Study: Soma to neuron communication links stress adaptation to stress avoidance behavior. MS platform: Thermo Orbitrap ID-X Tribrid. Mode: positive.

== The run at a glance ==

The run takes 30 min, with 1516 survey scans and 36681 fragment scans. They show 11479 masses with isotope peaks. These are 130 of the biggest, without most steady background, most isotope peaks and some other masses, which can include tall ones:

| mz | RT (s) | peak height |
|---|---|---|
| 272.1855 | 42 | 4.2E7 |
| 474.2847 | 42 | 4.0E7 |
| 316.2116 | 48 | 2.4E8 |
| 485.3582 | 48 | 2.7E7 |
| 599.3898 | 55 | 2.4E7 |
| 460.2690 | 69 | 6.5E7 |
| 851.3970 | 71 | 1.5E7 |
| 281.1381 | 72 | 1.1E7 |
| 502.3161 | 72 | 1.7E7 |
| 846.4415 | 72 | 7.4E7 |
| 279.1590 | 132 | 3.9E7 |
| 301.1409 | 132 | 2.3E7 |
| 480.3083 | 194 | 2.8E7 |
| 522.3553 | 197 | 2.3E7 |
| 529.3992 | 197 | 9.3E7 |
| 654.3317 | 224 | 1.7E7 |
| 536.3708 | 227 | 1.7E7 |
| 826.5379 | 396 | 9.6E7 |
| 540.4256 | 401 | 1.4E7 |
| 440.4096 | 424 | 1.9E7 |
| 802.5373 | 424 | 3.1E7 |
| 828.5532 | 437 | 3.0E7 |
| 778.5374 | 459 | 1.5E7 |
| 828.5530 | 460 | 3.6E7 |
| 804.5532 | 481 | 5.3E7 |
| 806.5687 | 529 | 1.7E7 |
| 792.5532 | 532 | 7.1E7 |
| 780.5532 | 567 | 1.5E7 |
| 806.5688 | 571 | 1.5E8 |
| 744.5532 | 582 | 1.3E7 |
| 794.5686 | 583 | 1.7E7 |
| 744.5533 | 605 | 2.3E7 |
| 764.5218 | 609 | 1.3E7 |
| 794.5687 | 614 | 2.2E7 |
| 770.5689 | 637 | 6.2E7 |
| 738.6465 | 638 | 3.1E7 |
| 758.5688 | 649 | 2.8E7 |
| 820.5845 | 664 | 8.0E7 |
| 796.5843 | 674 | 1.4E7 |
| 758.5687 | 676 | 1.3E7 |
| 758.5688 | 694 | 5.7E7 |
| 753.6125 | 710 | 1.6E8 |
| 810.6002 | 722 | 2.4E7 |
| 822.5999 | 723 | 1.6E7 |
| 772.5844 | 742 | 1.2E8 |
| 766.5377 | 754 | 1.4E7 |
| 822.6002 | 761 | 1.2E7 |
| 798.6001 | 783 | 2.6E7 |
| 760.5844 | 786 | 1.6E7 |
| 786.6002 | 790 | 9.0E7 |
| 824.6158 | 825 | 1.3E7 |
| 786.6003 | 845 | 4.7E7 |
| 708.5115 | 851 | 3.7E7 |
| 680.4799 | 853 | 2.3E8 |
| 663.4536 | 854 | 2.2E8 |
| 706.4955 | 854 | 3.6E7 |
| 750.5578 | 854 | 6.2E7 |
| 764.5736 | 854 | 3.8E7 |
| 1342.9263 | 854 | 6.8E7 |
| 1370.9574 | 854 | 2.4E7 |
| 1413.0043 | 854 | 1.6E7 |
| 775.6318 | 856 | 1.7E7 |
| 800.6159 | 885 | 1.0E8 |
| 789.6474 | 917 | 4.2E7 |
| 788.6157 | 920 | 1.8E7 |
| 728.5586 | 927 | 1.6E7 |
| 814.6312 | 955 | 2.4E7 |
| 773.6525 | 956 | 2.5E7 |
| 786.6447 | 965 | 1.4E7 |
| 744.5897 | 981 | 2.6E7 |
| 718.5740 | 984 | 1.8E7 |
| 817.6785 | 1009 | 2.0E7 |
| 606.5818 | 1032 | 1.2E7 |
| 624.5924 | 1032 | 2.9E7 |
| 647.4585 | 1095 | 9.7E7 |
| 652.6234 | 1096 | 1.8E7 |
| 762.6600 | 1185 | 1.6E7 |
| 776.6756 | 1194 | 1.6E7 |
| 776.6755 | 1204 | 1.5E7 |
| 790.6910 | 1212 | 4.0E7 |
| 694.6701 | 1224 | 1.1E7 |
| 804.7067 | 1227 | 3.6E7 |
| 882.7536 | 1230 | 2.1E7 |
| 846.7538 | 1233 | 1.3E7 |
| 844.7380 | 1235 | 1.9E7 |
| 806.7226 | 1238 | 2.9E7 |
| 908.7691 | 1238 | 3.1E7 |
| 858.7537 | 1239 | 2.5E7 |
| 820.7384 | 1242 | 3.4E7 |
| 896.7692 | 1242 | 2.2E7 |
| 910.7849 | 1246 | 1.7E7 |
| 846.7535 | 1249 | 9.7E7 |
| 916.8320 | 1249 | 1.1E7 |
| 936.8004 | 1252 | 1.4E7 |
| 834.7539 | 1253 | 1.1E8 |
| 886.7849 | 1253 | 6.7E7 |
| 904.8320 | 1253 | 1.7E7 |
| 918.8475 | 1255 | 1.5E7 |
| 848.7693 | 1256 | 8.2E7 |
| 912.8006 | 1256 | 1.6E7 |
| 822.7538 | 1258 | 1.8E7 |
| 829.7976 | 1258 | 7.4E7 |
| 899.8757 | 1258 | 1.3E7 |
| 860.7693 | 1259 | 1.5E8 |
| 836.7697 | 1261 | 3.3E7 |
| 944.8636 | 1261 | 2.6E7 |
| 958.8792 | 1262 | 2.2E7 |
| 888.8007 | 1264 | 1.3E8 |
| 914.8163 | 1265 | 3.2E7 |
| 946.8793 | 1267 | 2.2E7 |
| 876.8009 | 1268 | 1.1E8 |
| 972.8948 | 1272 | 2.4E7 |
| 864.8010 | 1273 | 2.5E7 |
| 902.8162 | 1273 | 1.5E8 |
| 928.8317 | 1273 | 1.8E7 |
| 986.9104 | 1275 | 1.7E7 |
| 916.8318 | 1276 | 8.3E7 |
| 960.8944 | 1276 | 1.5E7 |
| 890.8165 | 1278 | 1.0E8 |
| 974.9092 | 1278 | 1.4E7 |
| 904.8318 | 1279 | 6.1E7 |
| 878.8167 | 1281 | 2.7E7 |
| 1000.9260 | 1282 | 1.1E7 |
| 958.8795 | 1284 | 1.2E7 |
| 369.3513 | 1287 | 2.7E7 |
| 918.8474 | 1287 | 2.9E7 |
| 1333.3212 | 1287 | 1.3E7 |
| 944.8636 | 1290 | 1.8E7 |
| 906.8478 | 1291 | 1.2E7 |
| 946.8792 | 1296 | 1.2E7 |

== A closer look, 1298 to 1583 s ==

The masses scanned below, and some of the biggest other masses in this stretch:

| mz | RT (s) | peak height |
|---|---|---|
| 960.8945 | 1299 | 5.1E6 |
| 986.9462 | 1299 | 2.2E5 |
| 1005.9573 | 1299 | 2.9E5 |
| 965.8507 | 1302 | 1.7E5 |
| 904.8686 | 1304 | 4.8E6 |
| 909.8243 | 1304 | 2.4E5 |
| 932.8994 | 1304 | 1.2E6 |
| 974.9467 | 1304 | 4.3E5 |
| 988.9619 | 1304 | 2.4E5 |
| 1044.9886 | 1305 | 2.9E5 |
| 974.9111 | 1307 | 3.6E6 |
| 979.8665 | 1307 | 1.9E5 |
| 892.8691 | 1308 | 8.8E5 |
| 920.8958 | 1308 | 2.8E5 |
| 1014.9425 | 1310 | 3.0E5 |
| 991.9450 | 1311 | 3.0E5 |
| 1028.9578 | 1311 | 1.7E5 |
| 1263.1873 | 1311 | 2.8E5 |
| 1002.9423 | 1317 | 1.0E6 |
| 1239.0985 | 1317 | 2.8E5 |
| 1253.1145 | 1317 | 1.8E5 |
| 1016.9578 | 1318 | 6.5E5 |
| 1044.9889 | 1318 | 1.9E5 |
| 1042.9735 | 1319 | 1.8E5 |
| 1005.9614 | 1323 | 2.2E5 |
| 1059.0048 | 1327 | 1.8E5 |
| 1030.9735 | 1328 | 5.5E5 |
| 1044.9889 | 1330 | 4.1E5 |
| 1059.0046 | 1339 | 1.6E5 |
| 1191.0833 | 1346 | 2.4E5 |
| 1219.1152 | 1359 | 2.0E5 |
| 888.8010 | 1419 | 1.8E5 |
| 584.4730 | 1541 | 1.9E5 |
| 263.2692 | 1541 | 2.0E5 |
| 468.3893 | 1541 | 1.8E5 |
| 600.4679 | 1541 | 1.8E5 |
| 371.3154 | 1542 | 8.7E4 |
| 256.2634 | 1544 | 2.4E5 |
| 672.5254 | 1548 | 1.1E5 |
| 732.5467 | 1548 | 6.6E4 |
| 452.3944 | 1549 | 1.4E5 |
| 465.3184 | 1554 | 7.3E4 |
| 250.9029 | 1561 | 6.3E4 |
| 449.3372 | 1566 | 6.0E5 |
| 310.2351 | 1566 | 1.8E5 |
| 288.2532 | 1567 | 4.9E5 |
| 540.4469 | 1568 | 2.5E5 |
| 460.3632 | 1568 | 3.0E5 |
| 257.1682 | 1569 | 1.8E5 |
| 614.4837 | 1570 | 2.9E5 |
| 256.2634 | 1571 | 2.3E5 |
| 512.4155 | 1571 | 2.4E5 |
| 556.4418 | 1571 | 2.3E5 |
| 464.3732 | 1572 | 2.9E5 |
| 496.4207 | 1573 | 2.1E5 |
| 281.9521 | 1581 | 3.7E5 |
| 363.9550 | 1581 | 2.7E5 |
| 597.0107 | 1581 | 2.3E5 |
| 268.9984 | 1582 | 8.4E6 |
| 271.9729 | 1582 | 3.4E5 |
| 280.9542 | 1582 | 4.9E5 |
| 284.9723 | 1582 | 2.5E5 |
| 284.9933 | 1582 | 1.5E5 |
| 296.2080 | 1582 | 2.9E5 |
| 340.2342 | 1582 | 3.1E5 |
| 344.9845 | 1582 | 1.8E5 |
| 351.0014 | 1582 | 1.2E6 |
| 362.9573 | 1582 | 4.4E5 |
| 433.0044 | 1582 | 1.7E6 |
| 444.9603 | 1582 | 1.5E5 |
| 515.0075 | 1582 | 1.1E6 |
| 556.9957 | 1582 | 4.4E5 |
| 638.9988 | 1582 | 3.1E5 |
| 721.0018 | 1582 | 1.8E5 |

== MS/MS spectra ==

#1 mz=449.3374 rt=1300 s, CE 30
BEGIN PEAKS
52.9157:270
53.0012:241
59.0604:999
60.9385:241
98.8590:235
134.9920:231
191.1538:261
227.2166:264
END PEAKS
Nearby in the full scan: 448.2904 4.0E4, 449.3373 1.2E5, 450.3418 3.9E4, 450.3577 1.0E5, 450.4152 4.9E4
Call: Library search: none. Ranked ion formulas (unconfirmed): C26H45N2O4+, score 0.23. By mass alone: 59.0604 C2H7N2+.

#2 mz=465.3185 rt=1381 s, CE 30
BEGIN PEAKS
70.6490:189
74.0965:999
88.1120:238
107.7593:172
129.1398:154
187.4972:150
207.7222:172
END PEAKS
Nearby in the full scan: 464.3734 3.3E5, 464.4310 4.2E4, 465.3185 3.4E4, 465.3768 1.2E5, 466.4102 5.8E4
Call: Ion formula C25H46NaO6+; adduct and structure open. This ion alone may not settle the call. Some main peaks are unassigned, so the spectrum may be mixed. The spectrum may be mixed.

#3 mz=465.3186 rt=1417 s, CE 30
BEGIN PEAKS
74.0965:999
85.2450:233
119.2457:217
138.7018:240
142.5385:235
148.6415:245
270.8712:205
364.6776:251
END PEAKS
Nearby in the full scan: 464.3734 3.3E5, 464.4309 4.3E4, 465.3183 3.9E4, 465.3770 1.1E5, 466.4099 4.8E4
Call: Best ion formula, uncertain: C25H46NaO6+. This ion alone may not settle the call. Some main peaks are unassigned, so the spectrum may be mixed. The spectrum may be mixed.

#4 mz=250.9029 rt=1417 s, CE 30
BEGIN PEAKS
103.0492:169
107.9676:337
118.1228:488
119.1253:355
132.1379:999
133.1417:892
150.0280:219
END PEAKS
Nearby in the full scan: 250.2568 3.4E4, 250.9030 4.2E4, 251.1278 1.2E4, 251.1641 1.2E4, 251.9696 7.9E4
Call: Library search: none. No confident formula. The spectrum may be mixed.

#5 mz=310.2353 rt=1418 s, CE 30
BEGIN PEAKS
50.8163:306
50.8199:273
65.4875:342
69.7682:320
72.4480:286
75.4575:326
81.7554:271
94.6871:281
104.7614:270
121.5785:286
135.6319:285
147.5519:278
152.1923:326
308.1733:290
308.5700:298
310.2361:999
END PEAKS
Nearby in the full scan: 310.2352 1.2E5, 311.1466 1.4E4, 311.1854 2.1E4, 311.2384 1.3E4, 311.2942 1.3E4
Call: Ion formula C16H33NNaO3+; adduct and structure open. This ion alone may not settle the call. Some main peaks are unassigned, so the spectrum may be mixed.

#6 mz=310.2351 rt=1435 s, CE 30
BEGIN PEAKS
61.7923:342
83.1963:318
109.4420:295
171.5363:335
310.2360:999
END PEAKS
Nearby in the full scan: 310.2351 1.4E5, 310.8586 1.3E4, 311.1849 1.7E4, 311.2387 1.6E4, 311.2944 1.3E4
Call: Ion formula C16H33NNaO3+; adduct and structure open. This ion alone may not settle the call. Some main peaks are unassigned, so the spectrum may be mixed.

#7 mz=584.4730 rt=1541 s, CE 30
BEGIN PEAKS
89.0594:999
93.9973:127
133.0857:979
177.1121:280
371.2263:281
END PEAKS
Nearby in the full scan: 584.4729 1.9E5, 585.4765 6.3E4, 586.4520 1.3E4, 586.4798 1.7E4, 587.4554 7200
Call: [M+NH4]+ of C30H62O9; a weak lead is CCCCCCCCCCCCCCOCCOCCOCCOCCOCCOCCOCCOCCO or something close to it. Likely class: Organooxygen compounds.
Peaks:
- 371.2263 C16H35O9+
- 177.1121 C8H17O4+
- 133.0857 C6H13O3+
- 89.0594 C4H9O2+

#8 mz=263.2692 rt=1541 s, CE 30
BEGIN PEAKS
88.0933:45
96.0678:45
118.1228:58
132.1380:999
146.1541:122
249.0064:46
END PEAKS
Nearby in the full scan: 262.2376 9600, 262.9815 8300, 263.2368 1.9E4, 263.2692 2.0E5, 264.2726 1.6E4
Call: Best ion formula, uncertain: C14H35N2O2+. This scan alone may not settle the call.
Peaks:
- 146.1541 C8H20NO+
- 132.1380 C7H18NO+
- 118.1228 C6H16NO+

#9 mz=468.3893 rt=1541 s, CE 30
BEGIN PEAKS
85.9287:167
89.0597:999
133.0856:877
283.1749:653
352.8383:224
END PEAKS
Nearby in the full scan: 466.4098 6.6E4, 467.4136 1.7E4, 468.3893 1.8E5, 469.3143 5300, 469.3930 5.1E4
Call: Ion C24H54NO7+, likely [M+NH4]+ of C24H50O7; structure open. Likely class: Organooxygen compounds.
Ranked candidates for C24H50O7 [M+NH4]+:
- Hexaethylene glycol monododecyl ether, CCCCCCCCCCCCOCCOCCOCCOCCOCCOCCO (0.26)
- something else (0.74)
Peaks:
- 283.1749 C12H27O7+

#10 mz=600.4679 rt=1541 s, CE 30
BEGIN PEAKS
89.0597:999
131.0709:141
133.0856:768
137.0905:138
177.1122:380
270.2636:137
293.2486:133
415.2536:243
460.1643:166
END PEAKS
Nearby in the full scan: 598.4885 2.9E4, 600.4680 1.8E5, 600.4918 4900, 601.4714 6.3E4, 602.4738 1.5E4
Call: [M+NH4]+ of C30H62O10; a weak lead is Polidocanol, CCCCCCCCCCCCOCCOCCOCCOCCOCCOCCOCCOCCOCCO or something close to it. Likely class: Organooxygen compounds.
Peaks:
- 415.2536 C18H39O10+
- 177.1122 C8H17O4+
- 133.0856 C6H13O3+
- 131.0709 C6H11O3+
- 89.0597 C4H9O2+

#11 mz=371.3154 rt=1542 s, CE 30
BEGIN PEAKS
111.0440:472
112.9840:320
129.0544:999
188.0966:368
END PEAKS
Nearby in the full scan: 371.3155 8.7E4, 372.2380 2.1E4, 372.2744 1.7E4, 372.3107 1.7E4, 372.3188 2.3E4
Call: Best ion formula, uncertain: C22H43O4+.
Peaks:
- 129.0544 C6H9O3+
- 111.0440 C6H7O2+

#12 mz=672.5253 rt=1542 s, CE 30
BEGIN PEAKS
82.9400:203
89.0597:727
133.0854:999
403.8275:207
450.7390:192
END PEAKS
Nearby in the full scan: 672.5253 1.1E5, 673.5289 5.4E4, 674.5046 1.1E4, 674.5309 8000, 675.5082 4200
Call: Ion C34H74NO11+, likely [M+NH4]+ of C34H70O11; structure open.
Ranked candidates for C34H70O11 [M+NH4]+:
- CCCCCCCCCCCCCCOCCOCCOCCOCCOCCOCCOCCOCCOCCOCCO (0.26)
- CCCCCCCCOCCOCCOCCOCCOCCOCCOCCOCCOCCOCCOCCCCCC (0.04)
- CCCCCCCOCCOCCOCCOCCOCCOCCOCCOCCOCCOCCOCCCCCCC (0.04)
- something else (0.66)
Peaks:
- 133.0854 C6H13O3+
- 89.0597 C4H9O2+

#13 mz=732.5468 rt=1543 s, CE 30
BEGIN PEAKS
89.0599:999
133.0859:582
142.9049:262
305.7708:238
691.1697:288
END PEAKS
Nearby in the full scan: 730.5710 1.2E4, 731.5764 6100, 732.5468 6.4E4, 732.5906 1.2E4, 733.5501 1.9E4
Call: Ion C36H78NO13+, likely [M+NH4]+ of C36H74O13; structure open.
Ranked candidates for C36H74O13 [M+NH4]+:
- CCCCCCCCCCCCOCCOCCOCCOCCOCCOCCOCCOCCOCCOCCOCCOCCO (0.26)
- something else (0.74)
Peaks:
- 133.0859 C6H13O3+
- 89.0599 C4H9O2+

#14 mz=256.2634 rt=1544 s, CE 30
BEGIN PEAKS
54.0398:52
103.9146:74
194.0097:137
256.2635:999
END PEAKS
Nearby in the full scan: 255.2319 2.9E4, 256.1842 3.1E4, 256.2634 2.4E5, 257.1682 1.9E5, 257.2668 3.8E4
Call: Best ion formula, uncertain: C16H34NO+. Possibly formed in the source.

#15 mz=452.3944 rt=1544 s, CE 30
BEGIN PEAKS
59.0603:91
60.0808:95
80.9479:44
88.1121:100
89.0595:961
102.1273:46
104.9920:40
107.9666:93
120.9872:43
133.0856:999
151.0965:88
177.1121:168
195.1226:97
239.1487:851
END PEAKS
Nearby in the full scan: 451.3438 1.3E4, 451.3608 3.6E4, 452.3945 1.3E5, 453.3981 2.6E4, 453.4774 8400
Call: Likely CCCCCCCCCCCCCCOCCOCCOCCOCCOCCO or a close isomer (C24H50O6, [M+NH4]+).
Peaks:
- 239.1487 C10H23O6+
- 195.1226 C8H19O5+
- 151.0965 C6H15O4+

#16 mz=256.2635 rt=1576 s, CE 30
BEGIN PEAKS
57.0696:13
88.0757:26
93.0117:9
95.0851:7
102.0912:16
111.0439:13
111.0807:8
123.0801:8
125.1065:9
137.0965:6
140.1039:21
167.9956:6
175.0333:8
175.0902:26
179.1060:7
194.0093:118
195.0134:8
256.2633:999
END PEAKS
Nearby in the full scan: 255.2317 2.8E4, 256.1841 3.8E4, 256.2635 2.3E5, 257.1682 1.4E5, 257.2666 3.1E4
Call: Best ion formula, uncertain: C16H34NO+.

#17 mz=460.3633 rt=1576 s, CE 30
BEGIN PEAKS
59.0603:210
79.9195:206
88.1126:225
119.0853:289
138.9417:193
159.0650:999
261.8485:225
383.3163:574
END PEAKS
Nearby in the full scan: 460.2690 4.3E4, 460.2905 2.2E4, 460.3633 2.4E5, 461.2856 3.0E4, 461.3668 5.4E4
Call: Ion formula C25H50NO6+; adduct and structure open.
Peaks:
- 159.0650 C7H11O4+
- 119.0853 C9H11+

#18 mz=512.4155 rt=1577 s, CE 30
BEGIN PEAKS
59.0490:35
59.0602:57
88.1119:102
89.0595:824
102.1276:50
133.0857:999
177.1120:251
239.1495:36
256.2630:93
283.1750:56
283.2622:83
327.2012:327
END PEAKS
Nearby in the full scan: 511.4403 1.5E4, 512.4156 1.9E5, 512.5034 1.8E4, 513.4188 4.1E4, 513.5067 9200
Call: Ion C26H58NO8+, likely [M+NH4]+ of C26H54O8; structure open. Likely class: Organooxygen compounds.
Peaks:
- 327.2012 C14H31O8+
- 283.1750 C12H27O7+
- 256.2630 C16H34NO+
- 177.1120 C8H17O4+
- 133.0857 C6H13O3+
- 89.0595 C4H9O2+

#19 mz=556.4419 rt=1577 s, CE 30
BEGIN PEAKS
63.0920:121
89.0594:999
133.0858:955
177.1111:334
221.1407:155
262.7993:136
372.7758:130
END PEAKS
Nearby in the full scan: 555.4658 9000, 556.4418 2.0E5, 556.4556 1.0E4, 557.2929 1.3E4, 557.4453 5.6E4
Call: [M+NH4]+ of C28H58O9; a weak lead is Octaethylene glycol monododecyl ether, CCCCCCCCCCCCOCCOCCOCCOCCOCCOCCOCCOCCO or something close to it. Likely class: Organooxygen compounds.
Ranked candidates for C28H58O9 [M+NH4]+:
- Octaethylene glycol monododecyl ether, CCCCCCCCCCCCOCCOCCOCCOCCOCCOCCOCCOCCO (0.44)
- something else (0.56)
Peaks:
- 221.1407 C13H19NO2+•
- 177.1111 C8H17O4+
- 133.0858 C6H13O3+
- 89.0594 C4H9O2+

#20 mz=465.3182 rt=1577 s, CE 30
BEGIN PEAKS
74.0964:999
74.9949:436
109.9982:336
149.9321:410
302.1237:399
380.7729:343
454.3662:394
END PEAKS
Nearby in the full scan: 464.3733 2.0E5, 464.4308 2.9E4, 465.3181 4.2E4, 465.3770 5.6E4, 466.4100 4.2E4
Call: Ion formula C25H46NaO6+; adduct and structure open. This ion alone may not settle the call. Some main peaks are unassigned, so the spectrum may be mixed. The spectrum may be mixed.

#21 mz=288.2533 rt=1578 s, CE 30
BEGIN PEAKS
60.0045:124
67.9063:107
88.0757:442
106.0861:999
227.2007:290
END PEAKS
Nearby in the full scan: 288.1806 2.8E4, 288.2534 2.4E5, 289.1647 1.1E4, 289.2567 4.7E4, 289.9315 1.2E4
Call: Lauryl diethanolamide, CCCCCCCCCCCC(=O)N(CCO)CCO or a close isomer (C16H33NO3, [M+H]+). Likely class: Fatty Acyls.
Ranked candidates for C16H33NO3 [M+H]+:
- Lauryl diethanolamide, CCCCCCCCCCCC(=O)N(CCO)CCO (0.16)
- something else (0.84)
Peaks:
- 227.2007 C14H27O2+
- 106.0861 C4H12NO2+
- 88.0757 C4H10NO+

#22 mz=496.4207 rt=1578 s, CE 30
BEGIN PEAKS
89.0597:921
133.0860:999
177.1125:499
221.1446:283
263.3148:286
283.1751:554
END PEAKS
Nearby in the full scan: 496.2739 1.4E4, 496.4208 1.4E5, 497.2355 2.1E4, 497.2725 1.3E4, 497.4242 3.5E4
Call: Ion C26H58NO7+, likely [M+NH4]+ of C26H54O7; structure open.
Peaks:
- 283.1751 C12H27O7+

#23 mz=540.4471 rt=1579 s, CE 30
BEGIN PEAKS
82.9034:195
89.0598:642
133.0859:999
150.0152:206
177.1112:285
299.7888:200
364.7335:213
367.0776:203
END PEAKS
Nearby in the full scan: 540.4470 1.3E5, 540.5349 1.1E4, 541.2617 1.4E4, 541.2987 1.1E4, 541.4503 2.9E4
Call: [M+NH4]+ of C28H58O8; a weak lead is CCCCCCCCCCCCCCOCCOCCOCCOCCOCCOCCOCCO or something close to it.
Ranked candidates for C28H58O8 [M+NH4]+:
- CCCCCCCCCCCCCCOCCOCCOCCOCCOCCOCCOCCO (0.33)
- something else (0.67)

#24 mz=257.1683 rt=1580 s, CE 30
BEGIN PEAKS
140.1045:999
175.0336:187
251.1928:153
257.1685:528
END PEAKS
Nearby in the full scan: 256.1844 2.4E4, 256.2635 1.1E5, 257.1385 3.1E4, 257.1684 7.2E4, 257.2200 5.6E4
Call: Best ion formula, uncertain: C13H25N2OS+. This scan alone may not settle the call. Some main peaks are unassigned, so the spectrum may be mixed. The spectrum may be mixed.

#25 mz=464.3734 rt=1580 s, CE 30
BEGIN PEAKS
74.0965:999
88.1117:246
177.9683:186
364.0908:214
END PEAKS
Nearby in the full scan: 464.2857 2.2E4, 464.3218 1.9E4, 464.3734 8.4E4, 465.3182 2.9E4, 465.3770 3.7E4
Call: Best ion formula, uncertain: C28H50NO4+.
Peaks:
- 88.1117 C5H14N+
- 74.0965 C4H12N+

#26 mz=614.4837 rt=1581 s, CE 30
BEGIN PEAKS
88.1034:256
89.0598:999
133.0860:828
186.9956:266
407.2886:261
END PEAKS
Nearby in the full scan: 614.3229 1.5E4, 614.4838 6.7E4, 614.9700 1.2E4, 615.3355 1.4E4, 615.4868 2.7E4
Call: Ion C31H68NO10+, likely [M+NH4]+ of C31H64O10; structure open.
Ranked candidates for C31H64O10 [M+NH4]+:
- CCCCCCCCCCCCCOCCOCCOCCOCCOCCOCCOCCOCCOCCO (0.26)
- something else (0.74)
Peaks:
- 133.0860 C6H13O3+
- 89.0598 C4H9O2+

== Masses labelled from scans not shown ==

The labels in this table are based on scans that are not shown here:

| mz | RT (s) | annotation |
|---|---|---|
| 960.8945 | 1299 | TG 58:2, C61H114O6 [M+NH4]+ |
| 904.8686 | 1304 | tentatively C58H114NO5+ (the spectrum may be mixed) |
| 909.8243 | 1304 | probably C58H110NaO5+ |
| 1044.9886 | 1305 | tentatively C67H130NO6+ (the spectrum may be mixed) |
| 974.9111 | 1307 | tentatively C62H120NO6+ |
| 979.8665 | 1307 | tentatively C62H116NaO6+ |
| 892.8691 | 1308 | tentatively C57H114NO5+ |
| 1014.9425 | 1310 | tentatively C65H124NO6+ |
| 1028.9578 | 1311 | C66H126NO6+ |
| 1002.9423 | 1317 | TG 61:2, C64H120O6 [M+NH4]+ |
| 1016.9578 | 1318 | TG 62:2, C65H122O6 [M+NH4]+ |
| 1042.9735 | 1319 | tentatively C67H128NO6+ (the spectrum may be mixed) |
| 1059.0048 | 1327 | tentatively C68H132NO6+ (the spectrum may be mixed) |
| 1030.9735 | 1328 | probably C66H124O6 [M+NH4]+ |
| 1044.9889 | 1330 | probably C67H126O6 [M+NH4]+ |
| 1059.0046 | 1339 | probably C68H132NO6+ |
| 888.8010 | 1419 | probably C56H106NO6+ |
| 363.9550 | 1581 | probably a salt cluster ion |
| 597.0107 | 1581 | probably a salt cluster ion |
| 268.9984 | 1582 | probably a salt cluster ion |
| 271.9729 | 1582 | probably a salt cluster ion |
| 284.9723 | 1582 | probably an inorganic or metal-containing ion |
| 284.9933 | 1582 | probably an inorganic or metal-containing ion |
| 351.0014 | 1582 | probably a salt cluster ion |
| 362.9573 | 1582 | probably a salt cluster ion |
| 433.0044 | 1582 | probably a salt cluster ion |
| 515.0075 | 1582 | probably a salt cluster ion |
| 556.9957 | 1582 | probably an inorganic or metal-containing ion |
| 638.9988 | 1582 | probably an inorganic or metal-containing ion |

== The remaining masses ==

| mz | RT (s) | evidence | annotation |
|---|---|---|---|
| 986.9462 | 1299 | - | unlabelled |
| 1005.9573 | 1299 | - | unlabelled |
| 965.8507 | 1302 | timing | probably [M+Na]+ of the molecule that gives 960.8945 (TG 58:2) |
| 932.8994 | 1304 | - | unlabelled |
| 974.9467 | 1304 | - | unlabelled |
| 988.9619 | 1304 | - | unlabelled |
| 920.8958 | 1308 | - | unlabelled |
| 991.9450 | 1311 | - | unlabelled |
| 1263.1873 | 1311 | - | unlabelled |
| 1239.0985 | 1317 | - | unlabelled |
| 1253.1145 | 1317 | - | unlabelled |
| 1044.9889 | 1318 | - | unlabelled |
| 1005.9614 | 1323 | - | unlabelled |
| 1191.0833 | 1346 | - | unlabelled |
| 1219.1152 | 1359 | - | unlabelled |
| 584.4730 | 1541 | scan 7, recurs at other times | tentatively CCCCCCCCCCCCCCOCCOCCOCCOCCOCCOCCOCCOCCO or an isomer, C30H62O9 [M+NH4]+, usually a lab contaminant (perhaps background, or a peak's tail) |
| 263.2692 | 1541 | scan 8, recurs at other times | tentatively C14H35N2O2+ (perhaps background, or a peak's tail) |
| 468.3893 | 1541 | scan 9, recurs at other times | probably C24H50O7 [M+NH4]+ (perhaps background, or a peak's tail) |
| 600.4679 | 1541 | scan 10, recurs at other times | tentatively Polidocanol or an isomer, C30H62O10 [M+NH4]+, usually a lab contaminant (perhaps background, or a peak's tail) |
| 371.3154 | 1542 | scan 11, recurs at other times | tentatively C22H43O4+ (perhaps background, or a peak's tail) |
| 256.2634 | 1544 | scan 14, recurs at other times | tentatively C16H34NO+ (perhaps background, or a peak's tail) |
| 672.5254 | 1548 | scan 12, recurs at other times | probably C34H70O11 [M+NH4]+ (perhaps background, or a peak's tail) |
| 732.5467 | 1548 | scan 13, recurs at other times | probably C36H74O13 [M+NH4]+ (perhaps background, or a peak's tail) |
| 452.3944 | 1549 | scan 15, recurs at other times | likely CCCCCCCCCCCCCCOCCOCCOCCOCCOCCO or an isomer, C24H50O6 [M+NH4]+, usually a lab contaminant (perhaps background, or a peak's tail) |
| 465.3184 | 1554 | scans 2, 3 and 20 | probably C25H46NaO6+ (the spectrum may be mixed) |
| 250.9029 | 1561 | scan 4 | unlabelled |
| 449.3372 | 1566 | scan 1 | unlabelled |
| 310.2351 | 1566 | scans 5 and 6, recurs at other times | probably C16H33NNaO3+ (the spectrum may be mixed) (perhaps background, or a peak's tail) |
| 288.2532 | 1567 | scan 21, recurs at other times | Lauryl diethanolamide or an isomer, C16H33NO3 [M+H]+, usually a lab contaminant (perhaps background, or a peak's tail) |
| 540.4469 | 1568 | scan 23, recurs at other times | tentatively CCCCCCCCCCCCCCOCCOCCOCCOCCOCCOCCOCCO or an isomer, C28H58O8 [M+NH4]+, usually a lab contaminant (perhaps background, or a peak's tail) |
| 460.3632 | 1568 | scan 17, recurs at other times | C25H50NO6+ (perhaps background, or a peak's tail) |
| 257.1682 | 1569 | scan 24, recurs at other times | tentatively C13H25N2OS+ (the spectrum may be mixed) (perhaps background, or a peak's tail) |
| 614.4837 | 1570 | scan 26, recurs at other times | probably C31H64O10 [M+NH4]+ (perhaps background, or a peak's tail) |
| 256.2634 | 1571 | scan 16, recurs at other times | tentatively C16H34NO+ (perhaps background, or a peak's tail) |
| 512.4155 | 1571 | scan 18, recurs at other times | probably C26H54O8 [M+NH4]+ (perhaps background, or a peak's tail) |
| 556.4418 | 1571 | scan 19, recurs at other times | tentatively Octaethylene glycol monododecyl ether or an isomer, C28H58O9 [M+NH4]+, usually a lab contaminant (perhaps background, or a peak's tail) |
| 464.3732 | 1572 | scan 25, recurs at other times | tentatively C28H50NO4+ (perhaps background, or a peak's tail) |
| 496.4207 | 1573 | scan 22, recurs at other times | probably C26H54O7 [M+NH4]+ (perhaps background, or a peak's tail) |
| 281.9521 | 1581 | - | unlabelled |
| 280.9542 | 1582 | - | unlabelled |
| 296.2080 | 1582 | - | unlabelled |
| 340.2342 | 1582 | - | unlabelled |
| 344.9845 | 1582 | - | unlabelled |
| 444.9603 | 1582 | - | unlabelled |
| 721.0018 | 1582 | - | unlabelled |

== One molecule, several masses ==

- At 1299 s, 2 masses probably come from one molecule, TG 58:2 (C61H114O6): 960.8945 [M+NH4]+ and 965.8507 [M+Na]+.